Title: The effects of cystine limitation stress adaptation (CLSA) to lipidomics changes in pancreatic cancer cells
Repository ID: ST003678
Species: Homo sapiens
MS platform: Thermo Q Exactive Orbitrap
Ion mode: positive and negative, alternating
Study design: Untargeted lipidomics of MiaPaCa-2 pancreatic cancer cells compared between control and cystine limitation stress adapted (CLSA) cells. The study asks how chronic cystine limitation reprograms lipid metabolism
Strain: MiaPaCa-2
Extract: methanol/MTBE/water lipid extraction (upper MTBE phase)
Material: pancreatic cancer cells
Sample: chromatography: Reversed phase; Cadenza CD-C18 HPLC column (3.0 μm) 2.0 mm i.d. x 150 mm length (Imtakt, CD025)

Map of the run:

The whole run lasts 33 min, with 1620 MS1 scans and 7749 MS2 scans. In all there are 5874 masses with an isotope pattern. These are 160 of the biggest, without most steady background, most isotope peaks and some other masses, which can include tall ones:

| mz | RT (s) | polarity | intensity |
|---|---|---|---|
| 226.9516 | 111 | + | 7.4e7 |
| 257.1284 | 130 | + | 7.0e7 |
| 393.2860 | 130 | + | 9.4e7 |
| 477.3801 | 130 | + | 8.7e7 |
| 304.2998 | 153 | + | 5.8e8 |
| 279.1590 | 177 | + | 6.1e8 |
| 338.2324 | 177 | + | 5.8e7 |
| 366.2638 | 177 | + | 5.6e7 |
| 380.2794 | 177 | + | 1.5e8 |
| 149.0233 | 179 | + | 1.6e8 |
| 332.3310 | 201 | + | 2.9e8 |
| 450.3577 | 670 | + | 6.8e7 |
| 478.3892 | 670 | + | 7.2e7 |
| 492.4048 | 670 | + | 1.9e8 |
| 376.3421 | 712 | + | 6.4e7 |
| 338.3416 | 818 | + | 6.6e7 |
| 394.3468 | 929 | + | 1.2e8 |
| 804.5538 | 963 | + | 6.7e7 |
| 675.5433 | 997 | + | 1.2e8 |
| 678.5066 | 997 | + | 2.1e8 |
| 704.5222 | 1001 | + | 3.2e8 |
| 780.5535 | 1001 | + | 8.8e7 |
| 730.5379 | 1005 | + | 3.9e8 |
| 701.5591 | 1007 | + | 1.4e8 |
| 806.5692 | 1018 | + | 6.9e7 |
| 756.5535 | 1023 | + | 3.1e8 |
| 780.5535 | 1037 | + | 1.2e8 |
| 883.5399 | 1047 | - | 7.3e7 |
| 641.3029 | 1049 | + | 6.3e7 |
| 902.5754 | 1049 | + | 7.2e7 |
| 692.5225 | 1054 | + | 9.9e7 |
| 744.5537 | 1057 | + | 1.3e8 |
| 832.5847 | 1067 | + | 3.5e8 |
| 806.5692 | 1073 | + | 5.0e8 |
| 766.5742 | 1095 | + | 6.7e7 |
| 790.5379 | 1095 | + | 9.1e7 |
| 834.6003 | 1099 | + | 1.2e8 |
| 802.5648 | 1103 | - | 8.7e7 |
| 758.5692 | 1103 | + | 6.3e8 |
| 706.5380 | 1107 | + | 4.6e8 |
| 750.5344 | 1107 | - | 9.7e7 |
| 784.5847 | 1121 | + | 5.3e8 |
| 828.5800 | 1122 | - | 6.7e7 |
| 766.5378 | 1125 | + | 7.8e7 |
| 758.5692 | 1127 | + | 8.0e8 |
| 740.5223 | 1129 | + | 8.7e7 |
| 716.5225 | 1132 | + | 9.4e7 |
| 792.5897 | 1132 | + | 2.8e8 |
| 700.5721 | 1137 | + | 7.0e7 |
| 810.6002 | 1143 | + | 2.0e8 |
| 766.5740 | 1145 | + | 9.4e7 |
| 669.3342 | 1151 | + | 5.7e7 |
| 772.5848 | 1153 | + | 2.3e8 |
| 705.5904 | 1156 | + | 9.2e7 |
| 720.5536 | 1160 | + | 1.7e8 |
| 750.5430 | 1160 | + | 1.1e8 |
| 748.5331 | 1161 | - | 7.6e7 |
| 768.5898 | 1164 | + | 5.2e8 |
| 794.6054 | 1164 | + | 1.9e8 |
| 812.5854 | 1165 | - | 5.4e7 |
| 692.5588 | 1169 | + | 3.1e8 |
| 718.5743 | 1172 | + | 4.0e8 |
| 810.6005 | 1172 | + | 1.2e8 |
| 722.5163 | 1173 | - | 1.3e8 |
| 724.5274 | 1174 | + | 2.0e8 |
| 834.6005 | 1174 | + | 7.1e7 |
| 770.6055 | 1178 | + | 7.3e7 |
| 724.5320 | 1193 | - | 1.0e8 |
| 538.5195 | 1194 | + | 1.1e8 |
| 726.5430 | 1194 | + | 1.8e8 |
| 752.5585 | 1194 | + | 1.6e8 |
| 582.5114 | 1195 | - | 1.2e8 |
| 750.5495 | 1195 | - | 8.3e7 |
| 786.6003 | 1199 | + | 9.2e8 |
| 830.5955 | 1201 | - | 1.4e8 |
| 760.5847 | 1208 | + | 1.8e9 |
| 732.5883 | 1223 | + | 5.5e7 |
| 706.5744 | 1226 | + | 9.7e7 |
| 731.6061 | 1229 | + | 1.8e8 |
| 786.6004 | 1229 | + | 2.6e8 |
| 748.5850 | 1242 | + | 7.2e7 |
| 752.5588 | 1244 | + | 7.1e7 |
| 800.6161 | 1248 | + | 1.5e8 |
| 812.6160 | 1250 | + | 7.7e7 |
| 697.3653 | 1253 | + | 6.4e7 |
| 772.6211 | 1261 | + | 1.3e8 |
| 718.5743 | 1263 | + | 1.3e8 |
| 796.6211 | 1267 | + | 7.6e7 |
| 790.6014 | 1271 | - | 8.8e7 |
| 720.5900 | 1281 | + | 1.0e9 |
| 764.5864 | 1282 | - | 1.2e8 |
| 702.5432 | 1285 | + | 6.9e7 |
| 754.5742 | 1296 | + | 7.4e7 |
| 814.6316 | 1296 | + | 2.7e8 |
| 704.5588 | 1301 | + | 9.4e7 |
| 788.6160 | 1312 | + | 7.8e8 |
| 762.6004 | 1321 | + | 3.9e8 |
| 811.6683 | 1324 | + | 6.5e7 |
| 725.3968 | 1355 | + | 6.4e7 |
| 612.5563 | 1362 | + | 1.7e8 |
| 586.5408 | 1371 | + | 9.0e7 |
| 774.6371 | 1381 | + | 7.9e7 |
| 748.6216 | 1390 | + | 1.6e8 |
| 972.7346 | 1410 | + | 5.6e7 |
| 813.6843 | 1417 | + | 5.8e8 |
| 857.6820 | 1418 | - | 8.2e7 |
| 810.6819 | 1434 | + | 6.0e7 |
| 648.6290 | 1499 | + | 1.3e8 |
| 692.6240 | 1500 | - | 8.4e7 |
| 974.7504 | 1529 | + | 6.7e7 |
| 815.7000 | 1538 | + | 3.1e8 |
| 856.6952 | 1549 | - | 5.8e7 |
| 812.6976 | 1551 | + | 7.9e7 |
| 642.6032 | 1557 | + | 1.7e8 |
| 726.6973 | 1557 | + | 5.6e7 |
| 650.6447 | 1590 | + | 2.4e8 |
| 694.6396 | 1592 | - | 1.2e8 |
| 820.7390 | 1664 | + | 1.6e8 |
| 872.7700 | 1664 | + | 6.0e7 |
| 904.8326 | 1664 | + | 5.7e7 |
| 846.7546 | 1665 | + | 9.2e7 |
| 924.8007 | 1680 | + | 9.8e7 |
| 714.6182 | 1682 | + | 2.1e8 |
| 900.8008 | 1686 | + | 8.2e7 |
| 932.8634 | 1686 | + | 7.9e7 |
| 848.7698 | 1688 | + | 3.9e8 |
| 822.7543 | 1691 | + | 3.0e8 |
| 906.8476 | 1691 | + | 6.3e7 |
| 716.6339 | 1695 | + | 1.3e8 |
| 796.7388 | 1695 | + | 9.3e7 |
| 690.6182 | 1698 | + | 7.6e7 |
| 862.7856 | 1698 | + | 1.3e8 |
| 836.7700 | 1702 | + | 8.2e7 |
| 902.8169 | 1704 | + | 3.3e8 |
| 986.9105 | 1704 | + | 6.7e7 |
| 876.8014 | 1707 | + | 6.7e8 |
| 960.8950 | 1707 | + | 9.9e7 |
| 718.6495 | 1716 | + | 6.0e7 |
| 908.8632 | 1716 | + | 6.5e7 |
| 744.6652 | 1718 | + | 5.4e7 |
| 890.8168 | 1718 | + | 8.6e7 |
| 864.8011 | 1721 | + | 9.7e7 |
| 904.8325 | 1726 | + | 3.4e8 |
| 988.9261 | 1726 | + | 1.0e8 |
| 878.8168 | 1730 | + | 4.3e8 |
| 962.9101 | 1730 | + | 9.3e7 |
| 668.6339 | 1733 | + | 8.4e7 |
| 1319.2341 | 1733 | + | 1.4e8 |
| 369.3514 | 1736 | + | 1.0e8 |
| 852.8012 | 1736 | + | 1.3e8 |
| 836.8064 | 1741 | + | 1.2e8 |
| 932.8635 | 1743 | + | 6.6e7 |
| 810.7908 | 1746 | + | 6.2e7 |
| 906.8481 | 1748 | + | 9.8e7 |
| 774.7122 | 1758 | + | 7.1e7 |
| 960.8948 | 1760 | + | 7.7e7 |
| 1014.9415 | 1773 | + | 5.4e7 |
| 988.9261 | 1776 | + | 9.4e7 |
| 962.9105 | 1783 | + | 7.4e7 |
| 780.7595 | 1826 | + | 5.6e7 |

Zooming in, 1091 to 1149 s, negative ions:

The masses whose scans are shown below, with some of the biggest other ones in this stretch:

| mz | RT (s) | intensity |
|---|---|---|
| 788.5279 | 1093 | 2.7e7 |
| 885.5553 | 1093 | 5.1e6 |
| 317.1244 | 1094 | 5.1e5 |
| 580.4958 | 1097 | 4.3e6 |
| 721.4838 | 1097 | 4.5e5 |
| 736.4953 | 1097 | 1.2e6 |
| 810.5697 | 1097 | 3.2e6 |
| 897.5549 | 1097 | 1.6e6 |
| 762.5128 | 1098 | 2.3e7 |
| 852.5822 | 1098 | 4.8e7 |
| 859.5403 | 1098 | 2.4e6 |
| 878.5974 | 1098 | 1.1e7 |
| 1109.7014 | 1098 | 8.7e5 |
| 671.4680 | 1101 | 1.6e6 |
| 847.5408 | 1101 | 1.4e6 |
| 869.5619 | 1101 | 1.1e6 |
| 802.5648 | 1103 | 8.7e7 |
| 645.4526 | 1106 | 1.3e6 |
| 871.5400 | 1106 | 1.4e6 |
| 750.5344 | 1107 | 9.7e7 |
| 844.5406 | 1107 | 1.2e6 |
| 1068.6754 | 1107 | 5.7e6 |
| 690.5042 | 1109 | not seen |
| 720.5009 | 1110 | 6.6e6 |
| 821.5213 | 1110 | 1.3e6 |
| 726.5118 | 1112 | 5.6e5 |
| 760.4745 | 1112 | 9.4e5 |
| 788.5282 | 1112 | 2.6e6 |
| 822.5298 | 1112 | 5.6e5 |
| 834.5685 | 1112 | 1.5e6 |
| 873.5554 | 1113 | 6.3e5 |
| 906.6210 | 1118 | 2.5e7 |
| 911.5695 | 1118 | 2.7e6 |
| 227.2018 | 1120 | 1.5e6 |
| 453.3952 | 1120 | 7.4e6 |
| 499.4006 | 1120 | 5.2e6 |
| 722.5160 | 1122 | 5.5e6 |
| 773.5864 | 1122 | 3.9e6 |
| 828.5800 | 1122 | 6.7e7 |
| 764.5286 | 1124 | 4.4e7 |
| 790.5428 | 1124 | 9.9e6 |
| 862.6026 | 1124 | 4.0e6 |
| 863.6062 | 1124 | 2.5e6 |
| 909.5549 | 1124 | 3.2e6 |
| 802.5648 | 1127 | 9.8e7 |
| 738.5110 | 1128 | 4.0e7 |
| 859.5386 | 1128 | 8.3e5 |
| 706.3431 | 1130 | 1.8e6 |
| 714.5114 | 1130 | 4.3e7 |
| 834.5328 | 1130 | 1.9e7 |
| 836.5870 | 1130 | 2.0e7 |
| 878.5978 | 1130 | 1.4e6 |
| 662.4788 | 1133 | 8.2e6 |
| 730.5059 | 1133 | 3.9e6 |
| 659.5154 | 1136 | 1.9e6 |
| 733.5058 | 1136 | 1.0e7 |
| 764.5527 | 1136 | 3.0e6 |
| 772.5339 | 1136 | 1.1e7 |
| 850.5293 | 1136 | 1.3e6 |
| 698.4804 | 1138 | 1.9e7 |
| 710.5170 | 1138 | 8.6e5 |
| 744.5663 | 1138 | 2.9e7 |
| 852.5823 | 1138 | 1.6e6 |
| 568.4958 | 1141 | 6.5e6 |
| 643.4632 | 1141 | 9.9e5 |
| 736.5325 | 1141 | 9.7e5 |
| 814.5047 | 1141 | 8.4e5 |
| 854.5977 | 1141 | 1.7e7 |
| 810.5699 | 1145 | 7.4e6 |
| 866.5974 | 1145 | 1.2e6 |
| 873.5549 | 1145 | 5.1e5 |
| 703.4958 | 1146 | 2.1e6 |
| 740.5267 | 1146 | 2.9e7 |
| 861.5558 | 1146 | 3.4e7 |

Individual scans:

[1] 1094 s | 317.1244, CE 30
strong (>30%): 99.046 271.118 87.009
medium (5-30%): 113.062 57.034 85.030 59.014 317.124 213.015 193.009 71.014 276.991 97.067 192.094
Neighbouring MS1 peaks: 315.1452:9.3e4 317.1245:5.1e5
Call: Ion formula probably C14H21O8-. This spectrum alone may not be enough to confirm it.
Annotated peaks: 57.034 C3H5O- | 59.014 C2H3O2- | 71.014 C3H3O2- | 85.030 C4H5O2- | 87.009 C3H3O3- | 97.067 C6H9O- | 99.046 C5H7O2- | 271.118 C13H19O6- loss of CH2O2 | 317.124 C14H21O8- (precursor)

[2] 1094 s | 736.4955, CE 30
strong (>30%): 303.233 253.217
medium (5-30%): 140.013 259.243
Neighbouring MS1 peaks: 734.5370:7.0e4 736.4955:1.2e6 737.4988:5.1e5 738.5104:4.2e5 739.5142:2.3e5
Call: [M-H]- of PE 16:1_20:4, C41H72NO8P (rule-based lipid annotation).
Annotated peaks: 140.013 C2H7NO4P- | 253.217 C16H29O2- | 259.243 C19H31- | 303.233 C20H31O2-

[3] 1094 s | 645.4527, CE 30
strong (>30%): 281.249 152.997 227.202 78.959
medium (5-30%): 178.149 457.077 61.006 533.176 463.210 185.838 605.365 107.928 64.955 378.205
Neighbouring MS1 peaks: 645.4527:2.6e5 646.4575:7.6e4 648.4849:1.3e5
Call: Level 3: PA 14:0_18:1 | C35H67O8P | [M-H]-. Double-bond positions are not determined.
Annotated peaks: 78.959 O3P- | 152.997 C3H6O5P- | 227.202 C14H27O2- | 281.249 C18H33O2-

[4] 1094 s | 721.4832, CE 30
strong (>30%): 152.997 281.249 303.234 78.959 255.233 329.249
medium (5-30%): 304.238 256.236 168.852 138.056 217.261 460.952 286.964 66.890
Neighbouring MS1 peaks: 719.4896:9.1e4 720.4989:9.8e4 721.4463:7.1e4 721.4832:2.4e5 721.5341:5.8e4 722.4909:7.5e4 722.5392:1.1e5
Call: Level 3: PA 38:5 | C41H71O8P | [M-H]-. Only the total of carbons and double bonds is known.
Annotated peaks: 78.959 O3P- | 152.997 C3H6O5P- | 255.233 C16H31O2- | 281.249 C18H33O2- | 303.234 C20H31O2- | 329.249 C22H33O2-

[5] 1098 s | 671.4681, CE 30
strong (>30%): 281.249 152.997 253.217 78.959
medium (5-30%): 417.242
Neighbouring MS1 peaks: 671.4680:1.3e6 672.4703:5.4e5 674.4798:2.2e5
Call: PA 16:1_18:1, C37H69O8P, [M-H]-; phosphatidic acid by its class-specific fragments.
Annotated peaks: 78.959 O3P- | 152.997 C3H6O5P- | 253.217 C16H29O2- | 281.249 C18H33O2- | 417.242 C21H38O6P-

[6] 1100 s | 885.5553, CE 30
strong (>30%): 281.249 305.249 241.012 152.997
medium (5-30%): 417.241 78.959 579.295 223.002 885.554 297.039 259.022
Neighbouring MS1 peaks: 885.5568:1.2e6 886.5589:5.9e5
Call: Ion C47H82O13P-, likely [M-H]- of C47H83O13P; structure open. Likely class: Glycerophospholipids.
Annotated peaks: 78.959 O3P- | 152.997 C3H6O5P- | 223.002 C6H8O7P- | 241.012 C6H10O8P- | 259.022 C6H12O9P- | 281.249 C18H33O2- | 297.039 C9H14O9P- | 305.249 C20H33O2- | 417.241 C21H38O6P- | 579.295 C27H48O11P- | 885.554 C47H82O13P- (precursor)

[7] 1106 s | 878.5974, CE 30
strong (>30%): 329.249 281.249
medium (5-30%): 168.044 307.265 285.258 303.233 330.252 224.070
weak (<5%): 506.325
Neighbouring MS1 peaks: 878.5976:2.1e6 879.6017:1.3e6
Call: Ion C49H85NO10P-, likely [M+HCOO]- of C48H84NO8P; structure open. Likely class: Glycerophospholipids.
Annotated peaks: 168.044 C4H11NO4P- | 224.070 C7H15NO5P- | 281.249 C18H33O2- | 285.258 C21H33- | 303.233 C20H31O2- | 307.265 C20H35O2- | 329.249 C22H33O2- | 506.325 C25H49NO7P-

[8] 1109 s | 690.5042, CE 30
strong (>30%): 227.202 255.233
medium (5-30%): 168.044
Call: Ion C37H73NO8P-, likely [M-H]- of C37H74NO8P; structure open.
Annotated peaks: 168.044 C4H11NO4P- | 227.202 C14H27O2- | 255.233 C16H31O2-

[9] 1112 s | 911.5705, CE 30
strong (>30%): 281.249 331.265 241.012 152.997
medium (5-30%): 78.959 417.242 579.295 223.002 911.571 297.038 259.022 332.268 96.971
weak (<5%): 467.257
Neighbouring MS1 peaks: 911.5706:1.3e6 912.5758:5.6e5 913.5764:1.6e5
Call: Level 3: PI 18:1_22:4 | C49H85O13P | [M-H]-. Double-bond positions are not determined.
Annotated peaks: 78.959 O3P- | 96.971 H2O4P- | 152.997 C3H6O5P- | 223.002 C6H8O7P- | 241.012 C6H10O8P- | 259.022 C6H12O9P- | 281.249 C18H33O2- | 297.038 C9H14O9P- | 331.265 C22H35O2- | 417.242 C21H38O6P- | 467.257 C25H40O6P- | 579.295 C27H48O11P- | 911.571 C49H84O13P- (precursor)

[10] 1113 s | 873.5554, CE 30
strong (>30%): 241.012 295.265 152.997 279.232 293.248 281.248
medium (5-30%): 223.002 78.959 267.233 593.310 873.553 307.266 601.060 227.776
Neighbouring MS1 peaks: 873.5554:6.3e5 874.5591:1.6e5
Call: Ion C46H82O13P-, likely [M-H]- of C46H83O13P; structure open.
Annotated peaks: 78.959 O3P- | 152.997 C3H6O5P- | 223.002 C6H8O7P- | 241.012 C6H10O8P- | 267.233 C17H31O2- | 279.232 C18H31O2- | 281.248 C18H33O2- | 293.248 C19H33O2- | 295.265 C19H35O2- | 593.310 C28H50O11P- | 873.553 C46H82O13P- (precursor)

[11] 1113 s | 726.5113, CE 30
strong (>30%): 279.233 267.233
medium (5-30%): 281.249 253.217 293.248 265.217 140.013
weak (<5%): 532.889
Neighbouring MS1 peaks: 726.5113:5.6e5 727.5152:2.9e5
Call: Lipid: PE 17:1_18:2 (C40H74NO8P, [M-H]-). Double-bond positions are not determined.
Annotated peaks: 140.013 C2H7NO4P- | 253.217 C16H29O2- | 265.217 C17H29O2- | 267.233 C17H31O2- | 279.233 C18H31O2- | 281.249 C18H33O2- | 293.248 C19H33O2-

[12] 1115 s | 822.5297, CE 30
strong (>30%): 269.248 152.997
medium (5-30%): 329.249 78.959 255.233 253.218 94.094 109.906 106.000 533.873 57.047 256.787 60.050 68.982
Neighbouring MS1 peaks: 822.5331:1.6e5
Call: Ion C45H77NO10P-, likely [M-H]- of C45H78NO10P; structure open.
Annotated peaks: 78.959 O3P- | 152.997 C3H6O5P- | 253.218 C16H29O2- | 255.233 C16H31O2- | 269.248 C17H33O2- | 329.249 C22H33O2-

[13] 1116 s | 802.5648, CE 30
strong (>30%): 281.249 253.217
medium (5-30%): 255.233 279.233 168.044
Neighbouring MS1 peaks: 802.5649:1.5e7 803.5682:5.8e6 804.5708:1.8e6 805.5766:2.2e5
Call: Ion C43H81NO10P-, likely [M+HCOO]- of C42H80NO8P; structure open.
Annotated peaks: 168.044 C4H11NO4P- | 253.217 C16H29O2- | 255.233 C16H31O2- | 279.233 C18H31O2- | 281.249 C18H33O2-

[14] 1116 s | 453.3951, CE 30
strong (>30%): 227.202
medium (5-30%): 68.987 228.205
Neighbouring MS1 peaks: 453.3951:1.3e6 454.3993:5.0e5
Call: Ion C28H53O4-, likely [M-H]- of C28H54O4; structure open. Likely class: Fatty Acyls.
Annotated peaks: 227.202 C14H27O2-
Chance of each structure for C28H54O4 [M-H]-: 3-tetradecanoyloxytetradecanoic acid, CCCCCCCCCCCCCC(=O)OC(CCCCCCCCCCC)CC(=O)O, p=27% | 4-tetradecanoyloxytetradecanoic acid, CCCCCCCCCCCCCC(=O)OC(CCCCCCCCCC)CCC(=O)O, p=9% | 8-tetradecanoyloxytetradecanoic acid, CCCCCCCCCCCCCC(=O)OC(CCCCCC)CCCCCCC(=O)O, p=9% | 7-tetradecanoyloxytetradecanoic acid, CCCCCCCCCCCCCC(=O)OC(CCCCCCC)CCCCCC(=O)O, p=9% | 9-tetradecanoyloxytetradecanoic acid, CCCCCCCCCCCCCC(=O)OC(CCCCC)CCCCCCCC(=O)O, p=8% | something else, p=38%

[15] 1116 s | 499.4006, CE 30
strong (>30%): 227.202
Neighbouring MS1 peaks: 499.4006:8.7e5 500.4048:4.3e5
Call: Comes out with scan 14, and the two masses fit one molecule, C28H54O4, as [M-H]- there and [M+HCOO]- here. So this ion is probably C29H55O6-.
Annotated peaks: 227.202 C14H27O2-

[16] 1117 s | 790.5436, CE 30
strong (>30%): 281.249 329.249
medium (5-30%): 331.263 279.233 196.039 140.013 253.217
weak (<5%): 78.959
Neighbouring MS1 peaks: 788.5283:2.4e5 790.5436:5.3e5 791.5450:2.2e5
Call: The fragments point to phosphatidylethanolamine: PE 18:1_22:5, C45H78NO8P, [M-H]-.
Annotated peaks: 78.959 O3P- | 140.013 C2H7NO4P- | 196.039 C5H11NO5P- | 253.217 C16H29O2- | 279.233 C18H31O2- | 281.249 C18H33O2- | 329.249 C22H33O2- | 331.263 C22H35O2-

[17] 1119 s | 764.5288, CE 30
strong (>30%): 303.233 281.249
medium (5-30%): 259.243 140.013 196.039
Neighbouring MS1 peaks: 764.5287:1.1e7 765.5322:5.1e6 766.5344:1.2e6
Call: Ion C43H75NO8P-, likely [M-H]- of C43H76NO8P; structure open.
Annotated peaks: 140.013 C2H7NO4P- | 196.039 C5H11NO5P- | 259.243 C19H31- | 281.249 C18H33O2- | 303.233 C20H31O2-

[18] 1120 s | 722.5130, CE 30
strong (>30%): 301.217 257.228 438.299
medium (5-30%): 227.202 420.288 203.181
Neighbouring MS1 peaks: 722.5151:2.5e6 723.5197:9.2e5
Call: Ion C41H73NO7P-, likely [M-H]- of C41H74NO7P; structure open.
Annotated peaks: 203.181 C15H23- | 227.202 C14H27O2- | 257.228 C19H29- | 301.217 C20H29O2- | 420.288 C21H43NO5P- | 438.299 C21H45NO6P-

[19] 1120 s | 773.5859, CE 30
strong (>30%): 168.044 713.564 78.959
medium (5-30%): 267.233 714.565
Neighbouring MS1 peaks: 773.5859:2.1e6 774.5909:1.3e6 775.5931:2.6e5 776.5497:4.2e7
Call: [M+HCOO]- of SM 36:2;O2, C41H81N2O6P (rule-based lipid annotation). Only the total of carbons and double bonds is known.
Annotated peaks: 78.959 O3P- | 168.044 C4H11NO4P- | 267.233 C17H31O2- | 713.564 C40H78N2O6P- loss of C2H4O2

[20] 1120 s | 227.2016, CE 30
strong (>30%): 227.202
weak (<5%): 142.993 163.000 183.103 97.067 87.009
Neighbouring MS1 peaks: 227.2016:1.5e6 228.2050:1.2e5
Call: Appears at about the same time as scan 14, whose fragments include this mass, so it may be a piece broken off in the ion source. Without that clue: The ion is C14H27O2-.

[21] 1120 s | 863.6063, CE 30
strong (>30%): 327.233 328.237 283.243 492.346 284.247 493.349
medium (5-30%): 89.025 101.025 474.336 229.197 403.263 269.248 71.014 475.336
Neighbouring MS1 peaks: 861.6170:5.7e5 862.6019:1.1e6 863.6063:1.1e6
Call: Fragments with one fitting formula: 89.025 C3H5O3-, 71.014 C3H3O2-. No formula scored well. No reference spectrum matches.

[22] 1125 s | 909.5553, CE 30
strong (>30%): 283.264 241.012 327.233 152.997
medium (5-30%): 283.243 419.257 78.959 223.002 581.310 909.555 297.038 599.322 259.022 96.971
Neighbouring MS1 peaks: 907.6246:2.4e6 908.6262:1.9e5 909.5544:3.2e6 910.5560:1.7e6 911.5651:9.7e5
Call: Tentatively the lipid PI 40:6 (C49H83O13P, [M-H]-).
Annotated peaks: 78.959 O3P- | 96.971 H2O4P- | 152.997 C3H6O5P- | 223.002 C6H8O7P- | 241.012 C6H10O8P- | 259.022 C6H12O9P- | 283.243 C21H31- | 283.264 C18H35O2- | 297.038 C9H14O9P- | 327.233 C22H31O2- | 419.257 C21H40O6P- | 581.310 C27H50O11P- | 909.555 C49H82O13P- (precursor)

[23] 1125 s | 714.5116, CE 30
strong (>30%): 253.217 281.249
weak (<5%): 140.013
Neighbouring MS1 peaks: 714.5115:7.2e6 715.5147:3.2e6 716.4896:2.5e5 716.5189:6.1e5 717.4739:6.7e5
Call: phosphatidylethanolamine; PE 16:1_18:1; C39H74NO8P; [M-H]-.
Annotated peaks: 140.013 C2H7NO4P- | 253.217 C16H29O2- | 281.249 C18H33O2-

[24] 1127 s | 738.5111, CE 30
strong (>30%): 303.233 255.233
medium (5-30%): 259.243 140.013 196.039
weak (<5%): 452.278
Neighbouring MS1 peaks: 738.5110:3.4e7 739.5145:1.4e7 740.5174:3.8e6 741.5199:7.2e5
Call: Lipid: PE 16:0_20:4 (C41H74NO8P, [M-H]-).
Annotated peaks: 140.013 C2H7NO4P- | 196.039 C5H11NO5P- | 255.233 C16H31O2- | 259.243 C19H31- | 303.233 C20H31O2- | 452.278 C21H43NO7P-

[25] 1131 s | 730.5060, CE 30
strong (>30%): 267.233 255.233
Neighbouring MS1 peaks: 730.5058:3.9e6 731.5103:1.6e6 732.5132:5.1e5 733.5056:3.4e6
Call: Formula candidates: C39H73NO9P- 0.51. The first would be C39H74NO9P as [M-H]-. If C39H73NO9P-: peaks explained: 267.233 C17H31O2-, 255.233 C16H31O2-. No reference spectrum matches.

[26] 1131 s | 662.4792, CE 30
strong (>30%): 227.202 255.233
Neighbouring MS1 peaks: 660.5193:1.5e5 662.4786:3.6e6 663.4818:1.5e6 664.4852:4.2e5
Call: phosphatidylethanolamine; PE 14:0_16:0; C35H70NO8P; [M-H]-. Branching and the place of the chain on the backbone are not determined.
Annotated peaks: 227.202 C14H27O2- | 255.233 C16H31O2-

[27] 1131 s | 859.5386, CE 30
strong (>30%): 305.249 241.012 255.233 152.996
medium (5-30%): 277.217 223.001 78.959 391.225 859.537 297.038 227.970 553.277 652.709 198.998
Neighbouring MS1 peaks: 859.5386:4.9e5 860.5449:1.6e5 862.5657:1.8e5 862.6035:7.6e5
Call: The fragments point to phosphatidylinositol: PI 16:0_20:3, C45H81O13P, [M-H]-.
Annotated peaks: 78.959 O3P- | 152.996 C3H6O5P- | 223.001 C6H8O7P- | 241.012 C6H10O8P- | 255.233 C16H31O2- | 277.217 C18H29O2- | 297.038 C9H14O9P- | 305.249 C20H33O2- | 391.225 C19H36O6P- | 553.277 C25H46O11P- | 859.537 C45H80O13P- (precursor)

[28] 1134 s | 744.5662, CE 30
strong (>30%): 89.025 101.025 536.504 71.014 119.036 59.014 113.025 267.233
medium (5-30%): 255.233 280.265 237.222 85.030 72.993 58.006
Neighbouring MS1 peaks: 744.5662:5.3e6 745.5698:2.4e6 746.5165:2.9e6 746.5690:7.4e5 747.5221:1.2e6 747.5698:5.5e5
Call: Ion C41H78NO10-, likely [M+HCOO]- of C40H77NO8; structure open.
Annotated peaks: 59.014 C2H3O2- | 71.014 C3H3O2- | 72.993 C2HO3- | 85.030 C4H5O2- | 89.025 C3H5O3- | 101.025 C4H5O3- | 113.025 C5H5O3- | 119.036 C4H7O4- | 237.222 C16H29O- | 255.233 C16H31O2- | 267.233 C17H31O2- | 280.265 C18H34NO- | 536.504 C34H66NO3-

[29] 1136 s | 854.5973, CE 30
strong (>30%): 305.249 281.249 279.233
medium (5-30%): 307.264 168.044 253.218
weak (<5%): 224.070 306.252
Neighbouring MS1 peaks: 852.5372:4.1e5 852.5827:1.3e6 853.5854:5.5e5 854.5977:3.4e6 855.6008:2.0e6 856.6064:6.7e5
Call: Ion C47H85NO10P-, likely [M+HCOO]- of C46H84NO8P; structure open. Likely class: Glycerophospholipids.
Annotated peaks: 168.044 C4H11NO4P- | 224.070 C7H15NO5P- | 253.218 C16H29O2- | 279.233 C18H31O2- | 281.249 C18H33O2- | 305.249 C20H33O2- | 307.264 C20H35O2-

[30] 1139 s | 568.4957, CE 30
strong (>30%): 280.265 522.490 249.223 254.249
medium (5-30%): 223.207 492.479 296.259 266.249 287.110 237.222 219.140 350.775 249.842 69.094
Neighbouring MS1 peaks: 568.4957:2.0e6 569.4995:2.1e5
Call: The ion is C34H66NO5-.
Annotated peaks: 219.140 C14H19O2- | 223.207 C15H27O- | 237.222 C16H29O- | 249.223 C17H29O- | 254.249 C16H32NO- | 266.249 C17H32NO- | 280.265 C18H34NO- | 296.259 C18H34NO2- | 492.479 C32H62NO2- loss of C2H4O3 | 522.490 C33H64NO3- loss of CH2O2

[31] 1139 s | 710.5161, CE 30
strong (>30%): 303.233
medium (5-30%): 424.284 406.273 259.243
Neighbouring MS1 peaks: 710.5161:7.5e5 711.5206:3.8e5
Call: Formula candidates: C40H73NO7P- 0.47. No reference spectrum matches.

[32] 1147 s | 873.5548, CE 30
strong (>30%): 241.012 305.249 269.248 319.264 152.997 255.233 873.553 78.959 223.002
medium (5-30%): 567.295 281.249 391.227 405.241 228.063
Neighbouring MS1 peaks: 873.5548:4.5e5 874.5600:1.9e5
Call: Fragments are those of a phosphatidylinositol. Mass fits PI 37:3, C46H83O13P, as [M-H]-.
Annotated peaks: 78.959 O3P- | 152.997 C3H6O5P- | 223.002 C6H8O7P- | 241.012 C6H10O8P- | 255.233 C16H31O2- | 269.248 C17H33O2- | 281.249 C18H33O2- | 305.249 C20H33O2- | 319.264 C21H35O2- | 405.241 C20H38O6P- | 567.295 C26H48O11P- | 873.553 C46H82O13P- (precursor)

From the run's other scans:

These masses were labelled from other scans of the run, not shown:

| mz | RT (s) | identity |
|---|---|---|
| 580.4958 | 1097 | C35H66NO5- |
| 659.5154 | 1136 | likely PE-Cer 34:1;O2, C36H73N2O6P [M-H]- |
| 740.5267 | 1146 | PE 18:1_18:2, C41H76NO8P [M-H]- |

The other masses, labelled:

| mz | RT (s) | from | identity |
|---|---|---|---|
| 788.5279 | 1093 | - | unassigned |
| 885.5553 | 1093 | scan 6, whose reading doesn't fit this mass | unassigned |
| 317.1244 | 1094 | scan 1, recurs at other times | tentatively C14H21O8- (perhaps background, or a peak's tail) |
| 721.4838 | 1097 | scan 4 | PA 38:5, C41H71O8P [M-H]- |
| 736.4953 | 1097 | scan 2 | PE 16:1_20:4, C41H72NO8P [M-H]- |
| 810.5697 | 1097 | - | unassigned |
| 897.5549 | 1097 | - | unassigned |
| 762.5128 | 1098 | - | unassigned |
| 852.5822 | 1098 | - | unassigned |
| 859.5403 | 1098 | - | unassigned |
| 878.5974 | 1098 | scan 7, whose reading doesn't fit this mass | unassigned |
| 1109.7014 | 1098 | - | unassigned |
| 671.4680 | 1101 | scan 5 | PA 16:1_18:1, C37H69O8P [M-H]- |
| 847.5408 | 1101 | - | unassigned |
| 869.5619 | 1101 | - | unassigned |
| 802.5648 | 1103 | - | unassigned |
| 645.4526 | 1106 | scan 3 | PA 14:0_18:1, C35H67O8P [M-H]- |
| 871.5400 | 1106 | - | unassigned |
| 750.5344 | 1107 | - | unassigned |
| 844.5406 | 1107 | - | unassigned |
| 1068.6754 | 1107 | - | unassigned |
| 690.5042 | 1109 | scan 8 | probably C37H74NO8P [M-H]- (not in the survey scan, so doubtful) |
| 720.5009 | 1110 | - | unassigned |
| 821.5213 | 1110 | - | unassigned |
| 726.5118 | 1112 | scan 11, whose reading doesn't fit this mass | unassigned |
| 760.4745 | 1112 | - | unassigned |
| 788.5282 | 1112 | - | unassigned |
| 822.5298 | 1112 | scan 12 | probably C45H78NO10P [M-H]- |
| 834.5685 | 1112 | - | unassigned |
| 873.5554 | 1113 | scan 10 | probably C46H83O13P [M-H]- |
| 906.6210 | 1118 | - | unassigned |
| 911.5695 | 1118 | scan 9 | PI 18:1_22:4, C49H85O13P [M-H]- |
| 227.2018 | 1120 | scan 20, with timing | C14H27O2-, probably an in-source fragment of the molecule that gives 453.3952 (C28H54O4) |
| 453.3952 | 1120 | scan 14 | probably C28H54O4 [M-H]- |
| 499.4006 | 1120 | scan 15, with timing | probably [M+HCOO]- of the molecule that gives 453.3952 (C28H54O4) |
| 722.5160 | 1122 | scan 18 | probably C41H74NO7P [M-H]- |
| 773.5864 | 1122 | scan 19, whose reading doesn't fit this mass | unassigned |
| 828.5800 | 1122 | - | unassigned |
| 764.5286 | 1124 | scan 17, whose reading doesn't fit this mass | unassigned |
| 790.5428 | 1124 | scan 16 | PE 18:1_22:5, C45H78NO8P [M-H]- |
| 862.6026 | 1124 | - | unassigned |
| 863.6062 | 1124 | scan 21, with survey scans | probably an isotope peak of 862.6026 |
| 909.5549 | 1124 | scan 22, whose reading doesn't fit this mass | unassigned |
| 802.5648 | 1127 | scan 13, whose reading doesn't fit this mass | unassigned |
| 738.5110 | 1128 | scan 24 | PE 16:0_20:4, C41H74NO8P [M-H]- |
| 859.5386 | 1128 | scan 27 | PI 16:0_20:3, C45H81O13P [M-H]- |
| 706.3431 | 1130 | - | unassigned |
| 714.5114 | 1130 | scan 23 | PE 16:1_18:1, C39H74NO8P [M-H]- |
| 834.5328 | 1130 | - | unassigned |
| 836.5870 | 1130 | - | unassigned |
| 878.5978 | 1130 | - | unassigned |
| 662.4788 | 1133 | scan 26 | PE 14:0_16:0, C35H70NO8P [M-H]- |
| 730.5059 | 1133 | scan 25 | unassigned |
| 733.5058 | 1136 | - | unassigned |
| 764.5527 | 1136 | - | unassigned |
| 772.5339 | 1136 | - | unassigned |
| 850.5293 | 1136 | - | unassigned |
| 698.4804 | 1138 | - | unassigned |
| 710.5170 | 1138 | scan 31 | unassigned |
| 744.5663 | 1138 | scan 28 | probably C40H77NO8 [M+HCOO]- |
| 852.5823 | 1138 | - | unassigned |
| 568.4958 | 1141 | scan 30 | C34H66NO5- |
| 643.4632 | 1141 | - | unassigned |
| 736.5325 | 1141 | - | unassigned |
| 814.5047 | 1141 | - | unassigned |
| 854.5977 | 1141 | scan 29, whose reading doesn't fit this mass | unassigned |
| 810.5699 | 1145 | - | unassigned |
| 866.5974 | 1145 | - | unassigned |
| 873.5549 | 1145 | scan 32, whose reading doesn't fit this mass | unassigned |
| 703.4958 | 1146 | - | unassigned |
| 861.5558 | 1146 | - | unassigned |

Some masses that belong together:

- At 1120 s, 3 masses probably come from one molecule, C28H54O4: 453.3952 [M-H]-, 499.4006 [M+HCOO]- and 227.2018 fragment.